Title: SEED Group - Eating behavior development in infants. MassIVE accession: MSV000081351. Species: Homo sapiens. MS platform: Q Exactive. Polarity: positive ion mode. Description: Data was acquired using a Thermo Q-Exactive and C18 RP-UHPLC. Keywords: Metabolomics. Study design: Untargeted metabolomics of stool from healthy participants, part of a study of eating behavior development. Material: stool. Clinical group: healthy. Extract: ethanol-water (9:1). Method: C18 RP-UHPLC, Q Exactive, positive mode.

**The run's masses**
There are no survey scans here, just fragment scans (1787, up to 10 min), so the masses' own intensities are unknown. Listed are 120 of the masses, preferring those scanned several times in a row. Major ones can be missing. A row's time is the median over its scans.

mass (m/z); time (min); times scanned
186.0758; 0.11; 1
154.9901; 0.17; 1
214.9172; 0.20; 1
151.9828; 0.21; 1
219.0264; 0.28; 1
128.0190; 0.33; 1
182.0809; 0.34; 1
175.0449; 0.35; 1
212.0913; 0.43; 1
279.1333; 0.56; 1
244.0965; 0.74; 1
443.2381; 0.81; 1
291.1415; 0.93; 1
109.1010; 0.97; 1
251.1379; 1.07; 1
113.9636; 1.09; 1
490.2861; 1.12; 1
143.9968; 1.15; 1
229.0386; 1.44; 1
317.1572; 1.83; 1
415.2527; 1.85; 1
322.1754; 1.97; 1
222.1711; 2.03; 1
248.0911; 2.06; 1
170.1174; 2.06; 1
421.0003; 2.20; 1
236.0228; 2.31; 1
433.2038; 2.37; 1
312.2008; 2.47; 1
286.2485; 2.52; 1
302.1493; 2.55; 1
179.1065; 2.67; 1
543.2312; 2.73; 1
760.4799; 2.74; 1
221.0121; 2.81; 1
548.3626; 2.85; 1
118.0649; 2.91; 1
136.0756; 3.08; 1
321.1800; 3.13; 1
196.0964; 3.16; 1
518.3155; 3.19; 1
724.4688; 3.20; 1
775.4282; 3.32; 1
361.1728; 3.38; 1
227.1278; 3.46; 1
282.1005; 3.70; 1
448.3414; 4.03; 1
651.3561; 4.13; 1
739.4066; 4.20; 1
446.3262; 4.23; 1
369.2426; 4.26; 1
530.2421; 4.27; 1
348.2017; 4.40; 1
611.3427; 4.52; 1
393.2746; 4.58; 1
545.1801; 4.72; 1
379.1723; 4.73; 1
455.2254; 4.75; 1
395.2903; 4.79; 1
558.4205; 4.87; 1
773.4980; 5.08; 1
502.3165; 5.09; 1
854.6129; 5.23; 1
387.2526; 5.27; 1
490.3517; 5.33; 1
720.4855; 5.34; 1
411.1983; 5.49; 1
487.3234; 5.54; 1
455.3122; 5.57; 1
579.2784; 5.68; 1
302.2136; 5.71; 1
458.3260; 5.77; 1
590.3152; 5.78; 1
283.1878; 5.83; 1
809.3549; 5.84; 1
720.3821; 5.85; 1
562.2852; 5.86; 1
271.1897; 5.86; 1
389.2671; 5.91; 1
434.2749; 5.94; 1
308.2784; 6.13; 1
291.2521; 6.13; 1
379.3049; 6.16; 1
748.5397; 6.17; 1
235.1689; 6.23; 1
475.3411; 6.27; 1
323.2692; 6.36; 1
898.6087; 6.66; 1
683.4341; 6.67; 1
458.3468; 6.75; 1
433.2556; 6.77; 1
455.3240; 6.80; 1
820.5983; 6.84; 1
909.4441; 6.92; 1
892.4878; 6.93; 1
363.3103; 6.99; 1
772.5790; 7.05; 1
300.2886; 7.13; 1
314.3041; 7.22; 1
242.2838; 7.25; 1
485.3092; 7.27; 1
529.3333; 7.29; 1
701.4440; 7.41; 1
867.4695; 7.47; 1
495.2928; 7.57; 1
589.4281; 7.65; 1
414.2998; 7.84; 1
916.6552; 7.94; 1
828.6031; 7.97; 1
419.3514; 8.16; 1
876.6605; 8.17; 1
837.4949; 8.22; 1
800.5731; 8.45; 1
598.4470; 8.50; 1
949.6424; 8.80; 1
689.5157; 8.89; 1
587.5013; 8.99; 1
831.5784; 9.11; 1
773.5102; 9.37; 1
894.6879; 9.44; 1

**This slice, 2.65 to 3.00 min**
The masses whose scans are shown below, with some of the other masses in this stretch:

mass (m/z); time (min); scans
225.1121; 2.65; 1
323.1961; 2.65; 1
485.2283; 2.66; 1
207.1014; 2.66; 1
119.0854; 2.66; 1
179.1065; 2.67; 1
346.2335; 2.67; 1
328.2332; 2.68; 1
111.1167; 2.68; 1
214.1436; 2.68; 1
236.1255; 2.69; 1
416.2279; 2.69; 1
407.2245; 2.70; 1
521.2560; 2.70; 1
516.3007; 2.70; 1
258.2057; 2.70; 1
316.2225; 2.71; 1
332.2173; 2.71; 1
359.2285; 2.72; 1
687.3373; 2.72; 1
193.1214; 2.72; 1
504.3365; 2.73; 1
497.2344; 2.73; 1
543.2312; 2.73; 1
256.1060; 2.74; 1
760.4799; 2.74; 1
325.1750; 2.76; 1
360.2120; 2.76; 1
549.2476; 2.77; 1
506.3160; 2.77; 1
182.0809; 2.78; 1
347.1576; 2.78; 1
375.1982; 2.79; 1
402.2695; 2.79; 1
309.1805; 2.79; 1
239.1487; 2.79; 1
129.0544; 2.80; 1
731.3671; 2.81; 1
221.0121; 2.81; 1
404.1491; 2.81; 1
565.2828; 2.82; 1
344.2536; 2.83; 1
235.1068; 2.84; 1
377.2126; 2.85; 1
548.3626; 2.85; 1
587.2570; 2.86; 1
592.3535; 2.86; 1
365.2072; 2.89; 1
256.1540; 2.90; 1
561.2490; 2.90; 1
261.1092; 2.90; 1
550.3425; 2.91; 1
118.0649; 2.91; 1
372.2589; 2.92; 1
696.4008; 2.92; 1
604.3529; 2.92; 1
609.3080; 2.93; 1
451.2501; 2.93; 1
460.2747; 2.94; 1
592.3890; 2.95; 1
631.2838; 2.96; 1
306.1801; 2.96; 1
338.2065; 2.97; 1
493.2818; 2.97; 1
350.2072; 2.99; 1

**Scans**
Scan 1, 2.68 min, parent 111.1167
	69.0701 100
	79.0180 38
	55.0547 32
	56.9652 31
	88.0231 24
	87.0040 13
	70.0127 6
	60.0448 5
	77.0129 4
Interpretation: Composition C8H15+; not identified further. Another ion of the same compound would help confirm this. (p = 0.98).
Peak assignments:
- 69.0701: C5H9+
- 55.0547: C4H7+

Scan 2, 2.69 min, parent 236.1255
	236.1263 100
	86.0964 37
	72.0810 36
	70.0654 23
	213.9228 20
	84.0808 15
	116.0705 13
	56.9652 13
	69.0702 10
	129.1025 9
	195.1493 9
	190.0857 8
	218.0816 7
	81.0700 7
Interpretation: Composition C11H19NNaO3+; not identified further. Another ion of the same compound would help confirm this. (p = 0.97).
Peak assignments:
- 236.1263: precursor
- 116.0705: C5H10NO2+
- 86.0964: C5H12N+
- 84.0808: C5H10N+
- 81.0700: C6H9+
- 72.0810: C4H10N+
- 70.0654: C4H8N+
- 69.0702: C5H9+

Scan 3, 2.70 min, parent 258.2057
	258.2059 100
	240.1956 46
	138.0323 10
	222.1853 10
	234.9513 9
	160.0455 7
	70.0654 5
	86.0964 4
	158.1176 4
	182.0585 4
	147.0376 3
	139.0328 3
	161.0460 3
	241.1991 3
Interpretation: C14H28NO3+; most likely C14H27NO3 as [M+H]+. No structure assigned. (p = 0.76).
Peak assignments:
- 258.2059: precursor
- 240.1956: C14H26NO2+
- 222.1853: C14H24NO+
- 158.1176: C8H16NO2+
- 86.0964: C5H12N+
- 70.0654: C4H8N+

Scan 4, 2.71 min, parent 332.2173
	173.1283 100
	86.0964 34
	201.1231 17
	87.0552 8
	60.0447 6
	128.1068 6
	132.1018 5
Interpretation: C15H30N3O5+; most likely C15H29N3O5 as [M+H]+. No structure assigned. (p = 1.00). Class: Carboxylic acids and derivatives.
Ranked candidates for C15H29N3O5 [M+H]+:
- Ser-Ile-Ile, CCC(C)C(NC(=O)C(NC(=O)C(N)CO)C(C)CC)C(=O)O, p=0.16
- Ser-Ile-Leu, CCC(C)C(NC(=O)C(N)CO)C(=O)NC(CC(C)C)C(=O)O, p=0.10
- Ser-Leu-Leu, CC(C)CC(NC(=O)C(CC(C)C)NC(=O)C(N)CO)C(=O)O, p=0.04
- Ser-Leu-Ile, CCC(C)C(NC(=O)C(CC(C)C)NC(=O)C(N)CO)C(=O)O, p=0.04
- something else, p=0.66
Peak assignments:
- 201.1231: C9H17N2O3+
- 173.1283: C8H17N2O2+
- 132.1018: C6H14NO2+
- 128.1068: C7H14NO+
- 87.0552: C3H7N2O+
- 86.0964: C5H12N+
- 60.0447: C2H6NO+

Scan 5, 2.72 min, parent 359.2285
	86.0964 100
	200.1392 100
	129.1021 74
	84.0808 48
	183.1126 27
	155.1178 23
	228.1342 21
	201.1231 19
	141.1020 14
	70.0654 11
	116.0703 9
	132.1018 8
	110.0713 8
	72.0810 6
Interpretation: Tentatively Asn-Leu-Ile, CCC(C)C(NC(=O)C(CC(C)C)NC(=O)C(N)CC(N)=O)C(=O)O or a related isomer (C16H30N4O5, [M+H]+). (p = 0.52). Class: Polypeptides.
Peak assignments:
- 228.1342: C10H18N3O3+
- 201.1231: C9H17N2O3+
- 200.1392: C9H18N3O2+
- 183.1126: C9H15N2O2+
- 155.1178: C8H15N2O+
- 141.1020: C7H13N2O+
- 132.1018: C6H14NO2+
- 129.1021: C6H13N2O+
- 116.0703: C5H10NO2+
- 110.0713: C5H8N3+
- 86.0964: C5H12N+
- 84.0808: C5H10N+
- 72.0810: C4H10N+
- 70.0654: C4H8N+

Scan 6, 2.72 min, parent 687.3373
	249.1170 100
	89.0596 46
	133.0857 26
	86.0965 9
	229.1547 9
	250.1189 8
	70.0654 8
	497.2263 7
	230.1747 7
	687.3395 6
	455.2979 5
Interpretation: Tentative composition C28H56NaO17+. This scan alone may not settle the call. Much of the strong signal is not assigned to this ion.

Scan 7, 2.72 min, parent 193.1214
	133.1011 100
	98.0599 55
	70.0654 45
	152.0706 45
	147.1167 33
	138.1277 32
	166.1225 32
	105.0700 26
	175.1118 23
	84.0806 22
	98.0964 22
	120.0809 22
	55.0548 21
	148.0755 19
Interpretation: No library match. No formula scored well. Precursor loses H2O to 175.1118, CH2O2 to 147.1167. Low-mass fragments fit 147.1167 C11H15+, 120.0809 C8H10N+, 105.0700 C8H9+, 98.0964 C6H12N+, 84.0806 C5H10N+, 70.0654 C4H8N+, 55.0548 C4H7+.

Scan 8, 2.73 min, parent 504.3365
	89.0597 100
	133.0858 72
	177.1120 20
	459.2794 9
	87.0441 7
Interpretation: Tentatively CCOCCOCCOCCOCCOCCOCCOCCOCCOCCOCCO (C22H46O11, [M+NH4]+). (p = 0.64). Class: Organooxygen compounds.
Ranked candidates for C22H46O11 [M+NH4]+:
- CCOCCOCCOCCOCCOCCOCCOCCOCCOCCOCCO, p=0.64
- OCCOCCOCCOCCOCCCCOCCOCCOCCOCCOCCO, p=0.03
- something else, p=0.33
Peak assignments:
- 459.2794: C20H43O11+
- 177.1120: C8H17O4+
- 89.0597: C4H9O2+
- 87.0441: C4H7O2+

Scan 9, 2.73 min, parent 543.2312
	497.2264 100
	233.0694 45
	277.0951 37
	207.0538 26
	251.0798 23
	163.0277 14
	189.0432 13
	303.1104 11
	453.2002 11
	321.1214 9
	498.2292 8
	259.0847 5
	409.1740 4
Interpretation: Tentative composition C26H36N2NaO9+. Another ion of the same compound would help confirm this. (p = 0.67).
Peak assignments:
- 497.2264: C25H34N2NaO7+
- 321.1214: C17H18N2NaO3+
- 303.1104: C17H16N2NaO2+
- 277.0951: C15H14N2NaO2+
- 259.0847: C15H12N2NaO+
- 251.0798: C13H12N2NaO2+
- 207.0538: C11H8N2NaO+
- 189.0432: C11H6N2Na+

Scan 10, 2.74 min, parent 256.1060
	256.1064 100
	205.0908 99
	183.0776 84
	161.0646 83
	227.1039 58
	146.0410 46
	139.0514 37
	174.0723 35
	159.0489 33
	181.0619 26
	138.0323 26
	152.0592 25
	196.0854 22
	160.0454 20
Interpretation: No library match. No formula scored well. Precursor loses C2H4O2 to 196.0854.

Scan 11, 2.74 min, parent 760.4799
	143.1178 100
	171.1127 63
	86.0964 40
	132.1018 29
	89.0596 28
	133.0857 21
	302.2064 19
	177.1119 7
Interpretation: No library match. No formula scored well. Low-mass fragments fit 89.0596 C4H9O2+, 86.0964 C5H12N+.

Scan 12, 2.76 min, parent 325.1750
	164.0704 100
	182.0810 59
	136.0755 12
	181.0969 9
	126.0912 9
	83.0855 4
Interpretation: Composition C16H25N2O5+; not identified further. This scan alone may not settle the call. (p = 0.93).
Peak assignments:
- 182.0810: C9H12NO3+
- 181.0969: C9H13N2O2+
- 164.0704: C9H10NO2+
- 136.0755: C8H10NO+
- 126.0912: C7H12NO+
- 83.0855: C6H11+

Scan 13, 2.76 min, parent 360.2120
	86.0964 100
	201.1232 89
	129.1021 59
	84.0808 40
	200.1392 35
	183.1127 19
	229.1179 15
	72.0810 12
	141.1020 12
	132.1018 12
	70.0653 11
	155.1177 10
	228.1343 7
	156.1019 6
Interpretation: Tentatively Asp-Ile-Leu, CCC(C)C(NC(=O)C(N)CC(=O)O)C(=O)NC(CC(C)C)C(=O)O or a related isomer (C16H29N3O6, [M+H]+). (p = 0.50). Class: Polypeptides.
Peak assignments:
- 229.1179: C10H17N2O4+
- 228.1343: C10H18N3O3+
- 201.1232: C9H17N2O3+
- 200.1392: C9H18N3O2+
- 183.1127: C9H15N2O2+
- 156.1019: C8H14NO2+
- 155.1177: C8H15N2O+
- 141.1020: C7H13N2O+
- 132.1018: C6H14NO2+
- 129.1021: C6H13N2O+
- 86.0964: C5H12N+
- 84.0808: C5H10N+
- 72.0810: C4H10N+
- 70.0653: C4H8N+

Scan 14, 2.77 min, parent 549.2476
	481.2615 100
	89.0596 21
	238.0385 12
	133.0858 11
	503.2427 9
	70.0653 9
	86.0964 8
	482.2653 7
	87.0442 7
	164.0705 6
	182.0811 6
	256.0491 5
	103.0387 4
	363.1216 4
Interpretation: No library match. No formula scored well. Low-mass fragments fit 89.0596 C4H9O2+, 87.0442 C4H7O2+, 86.0964 C5H12N+, 70.0653 C4H8N+.

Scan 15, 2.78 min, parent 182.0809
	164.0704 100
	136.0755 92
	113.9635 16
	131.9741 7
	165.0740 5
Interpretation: C9H12NO3+; most likely C9H11NO3 as [M+H]+. No structure assigned. (p = 0.90).
Peak assignments:
- 164.0704: C9H10NO2+
- 136.0755: C8H10NO+

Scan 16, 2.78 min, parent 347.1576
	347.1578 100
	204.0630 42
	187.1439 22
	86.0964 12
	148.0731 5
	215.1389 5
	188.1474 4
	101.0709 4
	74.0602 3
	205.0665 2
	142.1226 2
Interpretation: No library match. Tentative formulas, best first: C16H24N2NaO5+, score 0.14. Low-mass fragments fit 101.0709 C4H9N2O+, 86.0964 C5H12N+, 74.0602 C3H8NO+.

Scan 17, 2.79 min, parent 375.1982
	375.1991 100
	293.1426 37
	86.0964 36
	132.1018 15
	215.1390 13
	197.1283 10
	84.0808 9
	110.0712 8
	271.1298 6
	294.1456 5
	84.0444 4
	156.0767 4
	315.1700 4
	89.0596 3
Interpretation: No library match. No formula scored well. Low-mass fragments fit 89.0596 C4H9O2+, 86.0964 C5H12N+, 84.0808 C5H10N+, 84.0444 C4H6NO+.

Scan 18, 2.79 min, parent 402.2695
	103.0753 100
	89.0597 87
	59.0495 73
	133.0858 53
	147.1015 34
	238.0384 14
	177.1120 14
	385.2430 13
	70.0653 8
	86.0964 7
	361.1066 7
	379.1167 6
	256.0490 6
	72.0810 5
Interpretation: Tentatively COCCOCCOCCOCCOCCOCCOCCOCCO (C17H36O9, [M+NH4]+). (p = 0.69). Class: Organooxygen compounds.
Ranked candidates for C17H36O9 [M+NH4]+:
- COCCOCCOCCOCCOCCOCCOCCOCCO, p=0.69
- something else, p=0.31
Peak assignments:
- 385.2430: C17H37O9+
- 177.1120: C8H17O4+
- 147.1015: C7H15O3+
- 103.0753: C5H11O2+
- 89.0597: C4H9O2+
- 59.0495: C3H7O+

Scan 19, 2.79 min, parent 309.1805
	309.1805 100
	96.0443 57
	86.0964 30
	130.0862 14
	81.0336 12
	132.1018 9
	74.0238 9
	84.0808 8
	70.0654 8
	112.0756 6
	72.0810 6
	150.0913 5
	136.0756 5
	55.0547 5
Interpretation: Tentative composition C16H25N2O4+. (p = 0.71). Class: Carboxylic acids and derivatives.
Peak assignments:
- 309.1805: precursor
- 150.0913: C9H12NO+
- 136.0756: C8H10NO+
- 132.1018: C6H14NO2+
- 130.0862: C6H12NO2+
- 112.0756: C6H10NO+
- 96.0443: C5H6NO+
- 86.0964: C5H12N+
- 84.0808: C5H10N+
- 81.0336: C5H5O+
- 74.0238: C2H4NO2+
- 72.0810: C4H10N+
- 70.0654: C4H8N+
- 55.0547: C4H7+

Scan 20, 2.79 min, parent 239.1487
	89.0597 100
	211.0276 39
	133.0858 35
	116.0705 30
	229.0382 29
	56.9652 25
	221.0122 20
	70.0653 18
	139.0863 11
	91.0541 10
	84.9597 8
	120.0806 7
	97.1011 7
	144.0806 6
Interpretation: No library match. No formula scored well. Low-mass fragments fit 120.0806 C8H10N+, 116.0705 C5H10NO2+, 89.0597 C4H9O2+, 70.0653 C4H8N+.

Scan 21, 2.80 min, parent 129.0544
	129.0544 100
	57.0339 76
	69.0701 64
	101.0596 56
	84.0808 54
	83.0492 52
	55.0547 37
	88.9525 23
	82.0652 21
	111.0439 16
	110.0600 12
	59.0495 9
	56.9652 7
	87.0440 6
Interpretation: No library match. No formula scored well. Precursor loses H2O to 111.0439, CO to 101.0596, CH2O2 to 83.0492, C2H2O3 to 55.0547. Low-mass fragments fit 87.0440 C4H7O2+, 83.0492 C5H7O+, 69.0701 C5H9+, 59.0495 C3H7O+, 57.0339 C3H5O+, 55.0547 C4H7+.

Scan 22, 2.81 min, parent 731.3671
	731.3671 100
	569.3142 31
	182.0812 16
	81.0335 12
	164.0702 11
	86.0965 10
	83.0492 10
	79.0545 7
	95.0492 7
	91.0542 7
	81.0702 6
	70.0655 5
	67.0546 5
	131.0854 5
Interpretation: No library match. No formula scored well. Precursor loses C6H10O5 to 569.3142. Low-mass fragments fit 131.0854 C10H11+, 95.0492 C6H7O+, 91.0542 C7H7+, 86.0965 C5H12N+, 83.0492 C5H7O+, 81.0702 C6H9+, 81.0335 C5H5O+, 79.0545 C6H7+, 70.0655 C4H8N+, 67.0546 C5H7+.

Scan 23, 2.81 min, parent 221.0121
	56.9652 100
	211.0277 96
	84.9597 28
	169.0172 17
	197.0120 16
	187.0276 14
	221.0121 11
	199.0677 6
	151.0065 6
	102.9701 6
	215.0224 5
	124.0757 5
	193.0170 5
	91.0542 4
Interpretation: Likely calcium adduct ion: CaC9H9O4+. (p = 0.66)

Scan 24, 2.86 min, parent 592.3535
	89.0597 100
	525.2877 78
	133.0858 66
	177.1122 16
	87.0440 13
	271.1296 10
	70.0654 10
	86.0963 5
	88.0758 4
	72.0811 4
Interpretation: C25H54NO14+; most likely C25H50O14 as [M+NH4]+. No structure assigned. (p = 0.78). Class: Carboxylic acids and derivatives.
Ranked candidates for C25H50O14 [M+NH4]+:
- O=C(O)CCOCCOCCOCCOCCOCCOCCOCCOCCOCCOCCOCCO, p=0.13
- O=COCCOCCOCCOCCOCCOCCOCCOCCOCCOCCOCCOCCO (in silico), p=0.12
- COC(=O)COCCOCCOCCOCCOCCOCCOCCOCCOCCOCCOCCO, p=0.09
- something else, p=0.66
Peak assignments:
- 525.2877: C24H45O12+
- 177.1122: C8H17O4+
- 89.0597: C4H9O2+
- 87.0440: C4H7O2+

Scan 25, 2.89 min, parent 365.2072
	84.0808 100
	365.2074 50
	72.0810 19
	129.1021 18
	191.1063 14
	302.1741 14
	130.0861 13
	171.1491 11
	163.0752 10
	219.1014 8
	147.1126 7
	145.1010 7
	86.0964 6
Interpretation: Tentative composition C19H29N2O5+. (p = 0.57).
Peak assignments:
- 365.2074: precursor
- 302.1741: C18H24NO3+
- 219.1014: C13H15O3+
- 191.1063: C12H15O2+
- 171.1491: C9H19N2O+
- 163.0752: C10H11O2+
- 147.1126: C6H15N2O2+
- 145.1010: C11H13+
- 130.0861: C6H12NO2+
- 129.1021: C6H13N2O+
- 86.0964: C5H12N+
- 84.0808: C5H10N+
- 72.0810: C4H10N+

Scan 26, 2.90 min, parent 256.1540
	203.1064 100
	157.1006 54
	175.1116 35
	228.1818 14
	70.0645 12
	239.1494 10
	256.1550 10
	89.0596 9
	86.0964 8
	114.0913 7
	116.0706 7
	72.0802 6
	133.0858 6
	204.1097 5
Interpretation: C13H22NO4+; most likely C13H18O4 as [M+NH4]+. No structure assigned. (p = 0.92).
Peak assignments:
- 256.1550: precursor
- 203.1064: C13H15O2+
- 175.1116: C12H15O+
- 157.1006: C12H13+
- 89.0596: C4H9O2+

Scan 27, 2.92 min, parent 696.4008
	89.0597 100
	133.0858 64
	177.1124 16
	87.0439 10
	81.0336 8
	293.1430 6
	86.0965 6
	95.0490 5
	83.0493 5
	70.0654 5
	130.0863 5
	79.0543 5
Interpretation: C29H62NO17+; most likely C29H58O17 as [M+NH4]+. No structure assigned. (p = 0.92). Class: Organooxygen compounds.
Ranked candidates for C29H58O17 [M+NH4]+:
- OCCOCCOCCOCCOCCOCCOCCOCCOCCOCCOCCOCCOC1OCC(O)C(O)C1O (in silico), p=0.14
- OCCOCCOCCOCCOCCOCCOCCOCCOCCOCCOCCOCCOC1OC(CO)C(O)C1O (in silico), p=0.04
- something else, p=0.82
Peak assignments:
- 177.1124: C8H17O4+
- 95.0490: C6H7O+
- 89.0597: C4H9O2+
- 87.0439: C4H7O2+
- 83.0493: C5H7O+
- 81.0336: C5H5O+
- 79.0543: C6H7+

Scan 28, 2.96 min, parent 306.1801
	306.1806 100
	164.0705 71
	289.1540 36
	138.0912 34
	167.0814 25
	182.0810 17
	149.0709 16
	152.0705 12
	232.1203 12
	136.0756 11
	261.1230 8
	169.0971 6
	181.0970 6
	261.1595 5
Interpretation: Tentative composition C16H24N3O3+. (p = 0.59).
Peak assignments:
- 306.1806: precursor
- 289.1540: C16H21N2O3+
- 261.1595: C15H21N2O2+
- 261.1230: C14H17N2O3+
- 232.1203: C13H16N2O2+•
- 182.0810: C9H12NO3+
- 181.0970: C9H13N2O2+
- 169.0971: C8H13N2O2+
- 167.0814: C8H11N2O2+
- 164.0705: C9H10NO2+
- 152.0705: C8H10NO2+
- 149.0709: C8H9N2O+
- 138.0912: C8H12NO+
- 136.0756: C8H10NO+

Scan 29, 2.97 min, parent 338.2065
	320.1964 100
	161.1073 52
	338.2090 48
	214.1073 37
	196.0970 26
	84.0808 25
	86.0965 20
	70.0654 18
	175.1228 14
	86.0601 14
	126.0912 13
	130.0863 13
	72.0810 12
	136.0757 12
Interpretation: C17H28N3O4+; most likely C17H27N3O4 as [M+H]+. No structure assigned. (p = 0.82).
Peak assignments:
- 338.2090: precursor
- 320.1964: C17H26N3O3+
- 214.1073: C10H16NO4+
- 196.0970: C10H14NO3+
- 175.1228: C11H15N2+
- 161.1073: C10H13N2+
- 136.0757: C8H10NO+
- 130.0863: C6H12NO2+
- 126.0912: C7H12NO+
- 86.0965: C5H12N+
- 86.0601: C4H8NO+
- 84.0808: C5H10N+
- 72.0810: C4H10N+
- 70.0654: C4H8N+

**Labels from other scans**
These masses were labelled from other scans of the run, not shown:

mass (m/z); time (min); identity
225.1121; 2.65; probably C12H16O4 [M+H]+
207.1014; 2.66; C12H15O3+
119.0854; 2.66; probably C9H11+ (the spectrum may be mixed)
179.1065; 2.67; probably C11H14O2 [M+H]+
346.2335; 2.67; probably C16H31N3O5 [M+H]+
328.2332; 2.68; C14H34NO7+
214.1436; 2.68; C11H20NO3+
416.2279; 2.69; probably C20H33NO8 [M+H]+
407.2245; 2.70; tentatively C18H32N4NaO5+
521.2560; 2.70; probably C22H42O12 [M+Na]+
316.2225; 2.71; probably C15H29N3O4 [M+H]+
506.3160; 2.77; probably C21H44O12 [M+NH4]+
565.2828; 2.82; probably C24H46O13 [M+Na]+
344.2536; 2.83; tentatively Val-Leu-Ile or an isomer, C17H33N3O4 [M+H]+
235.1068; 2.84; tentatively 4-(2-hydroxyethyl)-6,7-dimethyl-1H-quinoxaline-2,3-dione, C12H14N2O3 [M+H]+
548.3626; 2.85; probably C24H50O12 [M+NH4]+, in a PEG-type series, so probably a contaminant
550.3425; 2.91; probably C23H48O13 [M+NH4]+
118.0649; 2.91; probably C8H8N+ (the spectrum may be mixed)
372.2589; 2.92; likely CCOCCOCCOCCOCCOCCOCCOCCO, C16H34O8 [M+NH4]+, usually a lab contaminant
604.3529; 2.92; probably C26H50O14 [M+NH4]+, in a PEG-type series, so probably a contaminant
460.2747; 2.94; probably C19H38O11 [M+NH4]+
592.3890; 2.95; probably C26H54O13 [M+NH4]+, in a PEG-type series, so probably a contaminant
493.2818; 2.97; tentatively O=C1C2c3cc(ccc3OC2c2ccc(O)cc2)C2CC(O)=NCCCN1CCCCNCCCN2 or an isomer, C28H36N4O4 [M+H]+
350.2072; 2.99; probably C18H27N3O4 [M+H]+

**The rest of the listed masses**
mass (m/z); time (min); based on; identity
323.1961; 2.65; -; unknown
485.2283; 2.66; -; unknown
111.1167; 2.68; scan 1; probably C8H15+
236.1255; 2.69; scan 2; probably C11H19NNaO3+
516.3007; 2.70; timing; probably [M+NH4]+ of the molecule that gives 521.2560 (C22H42O12)
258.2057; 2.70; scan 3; probably C14H27NO3 [M+H]+
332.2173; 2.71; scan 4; probably C15H29N3O5 [M+H]+
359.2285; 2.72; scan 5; tentatively Asn-Leu-Ile or an isomer, C16H30N4O5 [M+H]+
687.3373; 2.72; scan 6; tentatively C28H56NaO17+ (the spectrum may be mixed)
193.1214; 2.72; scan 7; unknown
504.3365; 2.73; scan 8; tentatively CCOCCOCCOCCOCCOCCOCCOCCOCCOCCOCCO, C22H46O11 [M+NH4]+, usually a lab contaminant
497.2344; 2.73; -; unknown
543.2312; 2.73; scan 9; tentatively C26H36N2NaO9+
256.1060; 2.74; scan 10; unknown
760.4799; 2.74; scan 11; unknown
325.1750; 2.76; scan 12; probably C16H25N2O5+
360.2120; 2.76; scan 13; tentatively Asp-Ile-Leu or an isomer, C16H29N3O6 [M+H]+
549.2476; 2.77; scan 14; unknown
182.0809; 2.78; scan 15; probably C9H11NO3 [M+H]+
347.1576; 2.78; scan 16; unknown
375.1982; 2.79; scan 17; unknown
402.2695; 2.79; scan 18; tentatively COCCOCCOCCOCCOCCOCCOCCOCCO, C17H36O9 [M+NH4]+, usually a lab contaminant
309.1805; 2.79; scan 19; tentatively C16H25N2O4+
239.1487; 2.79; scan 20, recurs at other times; unknown (perhaps background, or a peak's tail)
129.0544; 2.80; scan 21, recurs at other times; unknown (perhaps background, or a peak's tail)
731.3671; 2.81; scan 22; unknown
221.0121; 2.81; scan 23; probably a calcium adduct ion
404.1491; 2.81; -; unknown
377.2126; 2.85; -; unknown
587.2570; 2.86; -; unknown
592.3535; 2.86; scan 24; probably C25H50O14 [M+NH4]+
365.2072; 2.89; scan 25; tentatively C19H29N2O5+
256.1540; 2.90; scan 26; probably C13H18O4 [M+NH4]+
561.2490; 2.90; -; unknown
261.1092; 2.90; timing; probably [M+Na]+ of the molecule that gives 256.1540 (C13H18O4)
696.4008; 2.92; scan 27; probably C29H58O17 [M+NH4]+
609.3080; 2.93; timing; probably [M+Na]+ of the molecule that gives 604.3529 (C26H50O14), in a PEG-type series, so probably a contaminant
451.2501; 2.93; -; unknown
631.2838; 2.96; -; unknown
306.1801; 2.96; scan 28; tentatively C16H24N3O3+
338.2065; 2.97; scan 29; probably C17H27N3O4 [M+H]+

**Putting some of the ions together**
- At 2.70 min, 2 masses probably come from one molecule, C22H42O12: 521.2560 [M+Na]+ and 516.3007 [M+NH4]+.
- At 2.90 min, 2 masses probably come from one molecule, C13H18O4: 256.1540 [M+NH4]+ and 261.1092 [M+Na]+.
- At 2.92 min, 2 masses probably come from one molecule, C26H50O14, in a PEG-type series, so probably a contaminant: 604.3529 [M+NH4]+ and 609.3080 [M+Na]+.